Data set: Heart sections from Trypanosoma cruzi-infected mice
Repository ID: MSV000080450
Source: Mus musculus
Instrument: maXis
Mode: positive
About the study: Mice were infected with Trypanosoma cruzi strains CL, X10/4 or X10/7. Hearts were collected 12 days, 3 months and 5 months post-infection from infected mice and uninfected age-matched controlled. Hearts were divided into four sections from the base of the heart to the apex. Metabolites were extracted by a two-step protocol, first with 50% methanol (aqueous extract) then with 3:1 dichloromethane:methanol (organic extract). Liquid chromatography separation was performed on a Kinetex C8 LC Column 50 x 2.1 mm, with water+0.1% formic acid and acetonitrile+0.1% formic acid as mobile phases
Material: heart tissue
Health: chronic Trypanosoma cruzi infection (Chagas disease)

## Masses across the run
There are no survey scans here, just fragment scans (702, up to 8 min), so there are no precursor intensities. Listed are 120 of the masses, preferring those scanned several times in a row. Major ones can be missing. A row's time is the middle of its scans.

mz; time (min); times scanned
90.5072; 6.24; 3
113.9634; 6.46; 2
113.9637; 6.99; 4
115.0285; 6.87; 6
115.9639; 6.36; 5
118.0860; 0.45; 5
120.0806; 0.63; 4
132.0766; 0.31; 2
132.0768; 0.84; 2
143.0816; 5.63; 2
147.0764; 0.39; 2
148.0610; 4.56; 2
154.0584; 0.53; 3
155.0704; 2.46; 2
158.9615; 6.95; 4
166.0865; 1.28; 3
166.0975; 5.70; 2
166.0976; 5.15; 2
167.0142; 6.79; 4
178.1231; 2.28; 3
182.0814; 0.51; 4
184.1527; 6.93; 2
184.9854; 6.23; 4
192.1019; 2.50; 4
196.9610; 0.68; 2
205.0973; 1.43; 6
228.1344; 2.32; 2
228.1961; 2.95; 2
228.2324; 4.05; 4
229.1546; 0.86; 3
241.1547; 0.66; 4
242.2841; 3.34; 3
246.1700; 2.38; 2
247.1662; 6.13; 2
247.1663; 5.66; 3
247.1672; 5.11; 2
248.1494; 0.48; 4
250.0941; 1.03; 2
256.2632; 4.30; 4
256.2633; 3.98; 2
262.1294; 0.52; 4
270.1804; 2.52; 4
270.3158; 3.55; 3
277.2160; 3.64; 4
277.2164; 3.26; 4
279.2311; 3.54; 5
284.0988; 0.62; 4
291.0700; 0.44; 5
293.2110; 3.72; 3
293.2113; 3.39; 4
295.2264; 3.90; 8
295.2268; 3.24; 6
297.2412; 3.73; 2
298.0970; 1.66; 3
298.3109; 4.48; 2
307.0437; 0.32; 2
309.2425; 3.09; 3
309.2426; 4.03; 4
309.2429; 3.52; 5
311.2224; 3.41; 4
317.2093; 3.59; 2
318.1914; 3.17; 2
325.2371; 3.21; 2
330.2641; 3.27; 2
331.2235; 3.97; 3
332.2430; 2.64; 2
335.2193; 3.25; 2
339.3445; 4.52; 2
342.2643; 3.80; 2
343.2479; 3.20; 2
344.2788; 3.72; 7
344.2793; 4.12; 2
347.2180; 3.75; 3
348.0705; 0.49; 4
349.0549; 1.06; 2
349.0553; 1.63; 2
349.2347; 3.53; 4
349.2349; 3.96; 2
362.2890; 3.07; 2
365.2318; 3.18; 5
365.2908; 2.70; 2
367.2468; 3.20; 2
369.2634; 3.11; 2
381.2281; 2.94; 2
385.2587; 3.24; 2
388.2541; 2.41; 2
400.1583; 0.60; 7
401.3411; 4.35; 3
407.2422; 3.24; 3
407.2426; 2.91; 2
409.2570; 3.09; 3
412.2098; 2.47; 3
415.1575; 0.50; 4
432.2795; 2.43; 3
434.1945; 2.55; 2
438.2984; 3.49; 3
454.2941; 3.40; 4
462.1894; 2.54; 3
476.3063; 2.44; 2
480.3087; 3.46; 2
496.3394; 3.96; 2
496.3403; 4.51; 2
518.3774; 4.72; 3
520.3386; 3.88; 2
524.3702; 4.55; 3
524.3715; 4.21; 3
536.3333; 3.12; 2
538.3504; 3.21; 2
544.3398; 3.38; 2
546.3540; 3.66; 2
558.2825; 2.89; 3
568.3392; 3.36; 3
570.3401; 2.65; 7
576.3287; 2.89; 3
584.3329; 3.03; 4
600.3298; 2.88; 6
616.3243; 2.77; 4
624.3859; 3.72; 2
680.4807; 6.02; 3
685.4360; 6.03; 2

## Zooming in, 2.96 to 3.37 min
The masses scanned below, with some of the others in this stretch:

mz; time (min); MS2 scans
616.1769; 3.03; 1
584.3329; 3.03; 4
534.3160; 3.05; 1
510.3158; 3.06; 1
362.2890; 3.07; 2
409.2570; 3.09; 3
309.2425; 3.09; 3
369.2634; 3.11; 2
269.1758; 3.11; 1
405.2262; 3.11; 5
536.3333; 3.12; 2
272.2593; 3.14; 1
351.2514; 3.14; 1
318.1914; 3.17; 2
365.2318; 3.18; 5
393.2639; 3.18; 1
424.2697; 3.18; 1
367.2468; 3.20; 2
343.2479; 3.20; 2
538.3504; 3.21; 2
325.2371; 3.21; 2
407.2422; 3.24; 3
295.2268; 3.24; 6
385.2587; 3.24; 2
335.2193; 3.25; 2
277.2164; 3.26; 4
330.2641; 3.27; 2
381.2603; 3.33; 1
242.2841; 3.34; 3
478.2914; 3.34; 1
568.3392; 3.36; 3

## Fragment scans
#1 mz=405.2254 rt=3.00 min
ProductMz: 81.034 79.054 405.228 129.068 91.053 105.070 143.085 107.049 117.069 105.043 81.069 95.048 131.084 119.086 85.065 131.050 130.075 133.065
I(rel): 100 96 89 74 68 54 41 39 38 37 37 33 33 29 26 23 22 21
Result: Ion formula C23H33O6+; adduct and structure open. A better scan would help confirm this.
Peak assignments:
79.054: C6H7+
81.034: C5H5O+
81.069: C6H9+
85.065: C5H9O+
91.053: C7H7+
95.048: C6H7O+
105.070: C8H9+
107.049: C7H7O+
117.069: C9H9+
119.086: C9H11+
129.068: C10H9+
131.050: C9H7O+
131.084: C10H11+
133.065: C9H9O+
143.085: C11H11+
405.228: C23H33O6+ (precursor)

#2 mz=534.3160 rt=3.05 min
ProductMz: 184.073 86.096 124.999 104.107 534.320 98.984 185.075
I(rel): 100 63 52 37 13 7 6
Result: Probably PC 18:2, C26H48NO8P, as [M+H]+.
Peak assignments:
86.096: C5H12N+
98.984: H4O4P+
104.107: C5H14NO+
124.999: C2H6O4P+
184.073: C5H15NO4P+
534.320: C26H49NO8P+ (precursor)

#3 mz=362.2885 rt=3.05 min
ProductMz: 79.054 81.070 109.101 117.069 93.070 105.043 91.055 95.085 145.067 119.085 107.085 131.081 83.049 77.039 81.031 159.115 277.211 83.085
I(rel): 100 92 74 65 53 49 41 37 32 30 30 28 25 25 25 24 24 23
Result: Ion formula C19H40NO5+; adduct and structure open.
Peak assignments:
77.039: C6H5+
79.054: C6H7+
81.031: C5H5O+
81.070: C6H9+
83.049: C5H7O+
83.085: C6H11+
91.055: C7H7+
93.070: C7H9+
95.085: C7H11+
107.085: C8H11+
109.101: C8H13+
117.069: C9H9+
119.085: C9H11+

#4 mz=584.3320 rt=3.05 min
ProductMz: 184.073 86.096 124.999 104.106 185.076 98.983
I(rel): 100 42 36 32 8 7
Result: Tentatively the lipid LPC 22:6;O (C30H50NO8P, [M+H]+).
Peak assignments:
86.096: C5H12N+
98.983: H4O4P+
104.106: C5H14NO+
124.999: C2H6O4P+
184.073: C5H15NO4P+

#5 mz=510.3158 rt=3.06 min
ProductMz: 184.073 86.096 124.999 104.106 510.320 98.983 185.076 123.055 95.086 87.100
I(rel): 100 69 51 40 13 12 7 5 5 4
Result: Tentatively the lipid LPC 16:1;O (C24H48NO8P, [M+H]+).
Peak assignments:
86.096: C5H12N+
95.086: C7H11+
98.983: H4O4P+
104.106: C5H14NO+
124.999: C2H6O4P+
510.320: C24H49NO8P+ (precursor)

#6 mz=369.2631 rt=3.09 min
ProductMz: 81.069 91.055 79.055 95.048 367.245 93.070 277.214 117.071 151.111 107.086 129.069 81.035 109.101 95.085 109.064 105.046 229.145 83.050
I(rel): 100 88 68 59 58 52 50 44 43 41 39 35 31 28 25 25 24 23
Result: Ion formula C21H37O5+; adduct and structure open.
Peak assignments:
79.055: C6H7+
81.035: C5H5O+
81.069: C6H9+
83.050: C5H7O+
91.055: C7H7+
93.070: C7H9+
95.048: C6H7O+
95.085: C7H11+
107.086: C8H11+
109.064: C7H9O+
109.101: C8H13+
117.071: C9H9+
129.069: C10H9+
151.111: C10H15O+
229.145: C12H21O4+
277.214: C18H29O2+ loss of C3H8O3

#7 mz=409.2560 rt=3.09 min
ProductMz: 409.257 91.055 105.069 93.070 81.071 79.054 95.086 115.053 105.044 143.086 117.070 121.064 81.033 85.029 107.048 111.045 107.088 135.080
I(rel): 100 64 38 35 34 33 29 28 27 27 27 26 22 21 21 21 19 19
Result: Tentative composition C23H37O6+. A better scan would help confirm this.
Peak assignments:
79.054: C6H7+
81.033: C5H5O+
81.071: C6H9+
85.029: C4H5O2+
91.055: C7H7+
93.070: C7H9+
95.086: C7H11+
105.069: C8H9+
107.048: C7H7O+
111.045: C6H7O2+
115.053: C9H7+
117.070: C9H9+
121.064: C8H9O+
135.080: C9H11O+
143.086: C11H11+
409.257: C23H37O6+ (precursor)

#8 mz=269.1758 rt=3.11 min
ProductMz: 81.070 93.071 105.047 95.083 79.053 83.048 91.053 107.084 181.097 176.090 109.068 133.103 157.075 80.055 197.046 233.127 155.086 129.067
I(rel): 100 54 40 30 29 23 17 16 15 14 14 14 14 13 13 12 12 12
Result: Tentative composition C15H25O4+.
Peak assignments:
79.053: C6H7+
81.070: C6H9+
83.048: C5H7O+
91.053: C7H7+
93.071: C7H9+
107.084: C8H11+
155.086: C12H11+

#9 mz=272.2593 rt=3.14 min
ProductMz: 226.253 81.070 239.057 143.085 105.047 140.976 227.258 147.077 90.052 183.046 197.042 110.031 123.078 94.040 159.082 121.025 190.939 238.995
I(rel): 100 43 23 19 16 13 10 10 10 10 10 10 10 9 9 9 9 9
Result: Tentative composition C16H34NO2+.
Peak assignments:
81.070: C6H9+
226.253: C15H32N+ loss of CH2O2

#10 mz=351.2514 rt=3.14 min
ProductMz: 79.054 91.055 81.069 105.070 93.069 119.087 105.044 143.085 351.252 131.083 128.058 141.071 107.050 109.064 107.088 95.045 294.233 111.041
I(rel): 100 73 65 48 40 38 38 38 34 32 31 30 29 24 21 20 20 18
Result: Ion formula C21H35O4+; adduct and structure open.
Peak assignments:
79.054: C6H7+
81.069: C6H9+
91.055: C7H7+
93.069: C7H9+
105.070: C8H9+
107.050: C7H7O+
109.064: C7H9O+
119.087: C9H11+
131.083: C10H11+
141.071: C11H9+
143.085: C11H11+
351.252: C21H35O4+ (precursor)

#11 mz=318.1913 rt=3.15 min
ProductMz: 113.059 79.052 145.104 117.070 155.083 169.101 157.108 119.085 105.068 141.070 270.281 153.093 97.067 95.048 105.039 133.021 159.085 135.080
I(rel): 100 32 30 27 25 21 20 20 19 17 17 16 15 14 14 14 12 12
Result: Tentative composition C15H28NO6+. A better scan would help confirm this.
Peak assignments:
79.052: C6H7+
95.048: C6H7O+
105.068: C8H9+
113.059: C6H9O2+
117.070: C9H9+
119.085: C9H11+
135.080: C9H11O+
141.070: C11H9+
169.101: C13H13+

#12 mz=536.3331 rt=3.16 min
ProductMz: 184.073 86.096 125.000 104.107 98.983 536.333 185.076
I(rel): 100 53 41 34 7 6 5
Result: Likely formula C26H50NO8P ([M+H]+, ion C26H51NO8P+).
Peak assignments:
86.096: C5H12N+
98.983: H4O4P+
104.107: C5H14NO+
125.000: C2H6O4P+
184.073: C5H15NO4P+
536.333: C26H51NO8P+ (precursor)

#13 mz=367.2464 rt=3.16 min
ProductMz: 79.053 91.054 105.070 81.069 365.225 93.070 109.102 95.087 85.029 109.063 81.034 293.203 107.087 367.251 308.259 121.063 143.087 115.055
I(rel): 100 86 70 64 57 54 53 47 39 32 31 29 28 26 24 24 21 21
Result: Ion formula C21H35O5+; adduct and structure open.
Peak assignments:
79.053: C6H7+
81.034: C5H5O+
81.069: C6H9+
85.029: C4H5O2+
91.054: C7H7+
93.070: C7H9+
95.087: C7H11+
105.070: C8H9+
109.063: C7H9O+
109.102: C8H13+
115.055: C9H7+
121.063: C8H9O+
143.087: C11H11+
367.251: C21H35O5+ (precursor)

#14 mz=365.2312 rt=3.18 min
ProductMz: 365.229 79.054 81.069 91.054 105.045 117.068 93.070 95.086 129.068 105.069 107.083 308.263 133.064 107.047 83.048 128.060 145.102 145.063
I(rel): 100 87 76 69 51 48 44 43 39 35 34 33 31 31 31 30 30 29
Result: Likely formula C19H34O5 ([M+Na]+, ion C19H34NaO5+). Another ion of the same compound would help confirm this.
Peak assignments:
79.054: C6H7+
81.069: C6H9+
91.054: C7H7+
93.070: C7H9+
95.086: C7H11+
145.102: C11H13+

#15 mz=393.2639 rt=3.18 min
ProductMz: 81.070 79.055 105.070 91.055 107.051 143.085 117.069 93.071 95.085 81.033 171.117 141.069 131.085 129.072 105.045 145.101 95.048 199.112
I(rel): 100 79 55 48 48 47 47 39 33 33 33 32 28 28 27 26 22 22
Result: Tentative composition C23H37O5+.
Peak assignments:
79.055: C6H7+
81.033: C5H5O+
81.070: C6H9+
91.055: C7H7+
93.071: C7H9+
95.048: C6H7O+
95.085: C7H11+
105.070: C8H9+
117.069: C9H9+
129.072: C10H9+
131.085: C10H11+
141.069: C11H9+
143.085: C11H11+
145.101: C11H13+
171.117: C13H15+
199.112: C14H15O+

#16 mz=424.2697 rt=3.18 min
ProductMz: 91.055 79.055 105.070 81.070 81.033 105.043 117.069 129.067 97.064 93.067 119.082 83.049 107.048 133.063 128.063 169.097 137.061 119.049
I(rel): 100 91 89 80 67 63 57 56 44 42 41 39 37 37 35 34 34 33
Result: Tentative composition C23H38NO6+.
Peak assignments:
79.055: C6H7+
81.033: C5H5O+
81.070: C6H9+
83.049: C5H7O+
91.055: C7H7+
97.064: C6H9O+
105.070: C8H9+
107.048: C7H7O+
117.069: C9H9+
119.049: C8H7O+
133.063: C9H9O+
137.061: C8H9O2+

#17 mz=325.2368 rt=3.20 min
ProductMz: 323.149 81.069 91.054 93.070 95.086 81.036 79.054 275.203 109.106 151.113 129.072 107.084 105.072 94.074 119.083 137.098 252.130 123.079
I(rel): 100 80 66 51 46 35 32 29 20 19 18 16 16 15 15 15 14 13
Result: Tentative composition C19H33O4+.
Peak assignments:
79.054: C6H7+
81.069: C6H9+
91.054: C7H7+
93.070: C7H9+
95.086: C7H11+
105.072: C8H9+
107.084: C8H11+
119.083: C9H11+
123.079: C8H11O+
151.113: C10H15O+
275.203: C18H27O2+
Chance of each structure for C19H32O4 [M+H]+:
1-Acetoxy-2-hydroxy-16-heptadecyn-4-one, C#CCCCCCCCCCCCC(=O)CC(O)COC(C)=O 19%
[(E)-2,4-dihydroxyheptadec-12-en-16-ynyl] acetate, C#CCCC=CCCCCCCCC(O)CC(O)COC(C)=O 9%
none of these 72%

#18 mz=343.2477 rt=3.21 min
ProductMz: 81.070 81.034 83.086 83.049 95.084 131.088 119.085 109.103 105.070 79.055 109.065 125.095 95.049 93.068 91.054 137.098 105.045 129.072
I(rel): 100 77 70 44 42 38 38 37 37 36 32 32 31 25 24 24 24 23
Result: Appears at about the same time as scan 14, and together they fit one molecule, C19H34O5, as [M+Na]+ there and [M+H]+ here. That would make the ion C19H35O5+.
Peak assignments:
79.055: C6H7+
81.034: C5H5O+
81.070: C6H9+
83.049: C5H7O+
83.086: C6H11+
91.054: C7H7+
93.068: C7H9+
95.049: C6H7O+
95.084: C7H11+
105.070: C8H9+
109.065: C7H9O+
109.103: C8H13+
119.085: C9H11+
125.095: C8H13O+

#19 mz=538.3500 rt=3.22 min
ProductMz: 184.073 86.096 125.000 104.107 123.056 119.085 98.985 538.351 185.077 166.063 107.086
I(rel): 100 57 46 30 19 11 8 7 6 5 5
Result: Likely formula C26H52NO8P ([M+H]+, ion C26H53NO8P+).
Peak assignments:
86.096: C5H12N+
98.985: H4O4P+
104.107: C5H14NO+
107.086: C8H11+
119.085: C9H11+
125.000: C2H6O4P+
538.351: C26H53NO8P+ (precursor)

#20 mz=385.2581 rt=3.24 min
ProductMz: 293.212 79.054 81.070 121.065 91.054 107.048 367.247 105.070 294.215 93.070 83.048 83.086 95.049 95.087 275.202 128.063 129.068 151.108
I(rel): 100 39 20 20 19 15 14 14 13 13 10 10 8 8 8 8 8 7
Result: Likely formula C21H36O6 ([M+H]+, ion C21H37O6+).
Peak assignments:
79.054: C6H7+
81.070: C6H9+
83.048: C5H7O+
83.086: C6H11+
91.054: C7H7+
93.070: C7H9+
95.049: C6H7O+
95.087: C7H11+
105.070: C8H9+
107.048: C7H7O+
121.065: C8H9O+
129.068: C10H9+
275.202: C18H27O2+
293.212: C18H29O3+ loss of C3H8O3
367.247: C21H35O5+ loss of H2O

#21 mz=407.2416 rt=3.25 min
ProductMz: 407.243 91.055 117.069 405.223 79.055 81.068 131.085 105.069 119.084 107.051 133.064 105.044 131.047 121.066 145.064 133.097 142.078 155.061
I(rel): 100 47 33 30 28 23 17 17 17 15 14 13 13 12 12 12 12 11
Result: Appears at about the same time as scan 20, and together they fit one molecule, C21H36O6, as [M+H]+ there and [M+Na]+ here. Without that clue: Tentative composition C23H35O6+. A better scan would help confirm this.
Peak assignments:
79.055: C6H7+
81.068: C6H9+
91.055: C7H7+
105.069: C8H9+
117.069: C9H9+
119.084: C9H11+
121.066: C8H9O+
131.047: C9H7O+
131.085: C10H11+
133.064: C9H9O+
145.064: C10H9O+
407.243: C23H35O6+ (precursor)

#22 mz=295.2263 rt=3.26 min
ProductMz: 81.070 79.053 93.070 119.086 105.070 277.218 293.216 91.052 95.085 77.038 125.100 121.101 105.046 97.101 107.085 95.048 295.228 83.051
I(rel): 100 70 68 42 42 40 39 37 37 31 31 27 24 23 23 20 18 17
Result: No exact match. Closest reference: 8-[3-oxo-2-[(E)-pent-2-enyl]cyclopenten-1-yl]octanoic acid, CCC=CCC1=C(CCCCCCCC(=O)O)CCC1=O ([M+H]+ 293.2111), shifted by +2.0157 (+H2). Ion C18H31O3+, neutral C18H30O3. The scaffold is a hypothesis.
Peak assignments:
79.053: C6H7+
81.070: C6H9+
91.052: C7H7+
93.070: C7H9+
95.048: C6H7O+
95.085: C7H11+
97.101: C7H13+
105.070: C8H9+
107.085: C8H11+
119.086: C9H11+
121.101: C9H13+
277.218: C18H29O2+ loss of H2O
295.228: C18H31O3+ (precursor)

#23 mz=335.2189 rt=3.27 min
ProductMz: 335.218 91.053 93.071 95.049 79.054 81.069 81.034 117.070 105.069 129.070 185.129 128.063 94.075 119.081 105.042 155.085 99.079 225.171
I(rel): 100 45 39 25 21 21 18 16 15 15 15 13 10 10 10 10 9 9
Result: Tentative composition C20H31O4+.
Peak assignments:
79.054: C6H7+
81.034: C5H5O+
81.069: C6H9+
91.053: C7H7+
93.071: C7H9+
95.049: C6H7O+
99.079: C6H11O+
105.069: C8H9+
117.070: C9H9+
129.070: C10H9+
155.085: C12H11+
335.218: C20H31O4+ (precursor)

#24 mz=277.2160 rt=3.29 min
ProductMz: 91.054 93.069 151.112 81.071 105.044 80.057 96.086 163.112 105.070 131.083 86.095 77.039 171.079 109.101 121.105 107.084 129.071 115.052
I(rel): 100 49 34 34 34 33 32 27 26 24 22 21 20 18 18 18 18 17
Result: Appears at about the same time as scan 22, and the two masses fit one molecule, C18H30O3, as [M+H]+ there and [M+H-H2O]+ here. Without that clue: Fragments with one fitting formula: 86.095 C5H12N+, 81.071 C6H9+.

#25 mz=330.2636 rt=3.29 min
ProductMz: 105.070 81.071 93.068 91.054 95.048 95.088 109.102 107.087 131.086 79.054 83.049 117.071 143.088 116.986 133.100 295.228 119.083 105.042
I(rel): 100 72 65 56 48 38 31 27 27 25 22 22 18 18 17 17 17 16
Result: Tentative composition C18H36NO4+.
Peak assignments:
79.054: C6H7+
81.071: C6H9+
83.049: C5H7O+
91.054: C7H7+
93.068: C7H9+
95.048: C6H7O+
105.070: C8H9+
107.087: C8H11+
109.102: C8H13+
117.071: C9H9+
131.086: C10H11+
133.100: C10H13+
295.228: C18H31O3+ loss of H2O + NH3

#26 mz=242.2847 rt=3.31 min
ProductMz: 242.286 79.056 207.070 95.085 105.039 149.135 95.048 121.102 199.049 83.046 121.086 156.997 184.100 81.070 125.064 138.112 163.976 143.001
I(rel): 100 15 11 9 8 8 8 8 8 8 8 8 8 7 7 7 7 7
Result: Tentative composition C16H36N+. A better scan would help confirm this.

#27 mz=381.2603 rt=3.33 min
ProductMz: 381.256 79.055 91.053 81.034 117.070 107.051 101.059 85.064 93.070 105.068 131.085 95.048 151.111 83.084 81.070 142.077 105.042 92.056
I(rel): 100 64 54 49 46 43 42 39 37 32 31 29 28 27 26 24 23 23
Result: Fragments with one fitting formula: 83.084 C6H11+, 79.055 C6H7+.

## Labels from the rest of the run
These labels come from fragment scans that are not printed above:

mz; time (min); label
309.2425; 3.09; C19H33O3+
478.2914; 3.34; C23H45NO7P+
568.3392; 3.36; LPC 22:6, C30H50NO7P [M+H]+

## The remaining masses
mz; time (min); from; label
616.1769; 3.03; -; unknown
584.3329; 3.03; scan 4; tentatively LPC 22:6;O, C30H50NO8P [M+H]+
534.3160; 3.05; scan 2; likely PC 18:2, C26H48NO8P [M+H]+
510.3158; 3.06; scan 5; tentatively LPC 16:1;O, C24H48NO8P [M+H]+
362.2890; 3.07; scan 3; C19H40NO5+
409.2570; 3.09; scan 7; tentatively C23H37O6+
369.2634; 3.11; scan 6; C21H37O5+
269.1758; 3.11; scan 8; tentatively C15H25O4+
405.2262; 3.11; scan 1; probably C23H33O6+
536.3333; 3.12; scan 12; probably C26H50NO8P [M+H]+
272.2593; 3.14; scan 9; tentatively C16H34NO2+
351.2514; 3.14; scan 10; C21H35O4+
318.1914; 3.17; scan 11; tentatively C15H28NO6+
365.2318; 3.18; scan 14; probably C19H34O5 [M+Na]+
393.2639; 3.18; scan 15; tentatively C23H37O5+
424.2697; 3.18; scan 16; tentatively C23H38NO6+
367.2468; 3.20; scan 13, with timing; probably [M+H-H2O]+ of the molecule that gives 385.2587 (C21H36O6)
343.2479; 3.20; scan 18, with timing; probably [M+H]+ of the molecule that gives 365.2318 (C19H34O5)
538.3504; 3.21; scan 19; probably C26H52NO8P [M+H]+
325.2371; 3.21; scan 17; tentatively C19H33O4+
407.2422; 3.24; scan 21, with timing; tentatively C23H35O6+, though it may just be [M+Na]+ of the molecule that gives 385.2587 (C21H36O6)
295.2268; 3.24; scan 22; probably C18H30O3 [M+H]+
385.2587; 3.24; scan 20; probably C21H36O6 [M+H]+
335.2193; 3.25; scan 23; tentatively C20H31O4+
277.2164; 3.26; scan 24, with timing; probably [M+H-H2O]+ of the molecule that gives 295.2268 (C18H30O3)
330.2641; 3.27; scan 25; tentatively C18H36NO4+
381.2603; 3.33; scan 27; unknown
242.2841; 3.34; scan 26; tentatively C16H36N+

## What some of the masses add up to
- At 3.18 min, 2 masses probably come from one molecule, C19H34O5: 365.2318 [M+Na]+ and 343.2479 [M+H]+.
- At 3.24 min, 2 masses probably come from one molecule, C18H30O3: 295.2268 [M+H]+ and 277.2164 [M+H-H2O]+.
- At 3.24 min, 2 masses probably come from one molecule, C21H36O6: 385.2587 [M+H]+ and 367.2468 [M+H-H2O]+.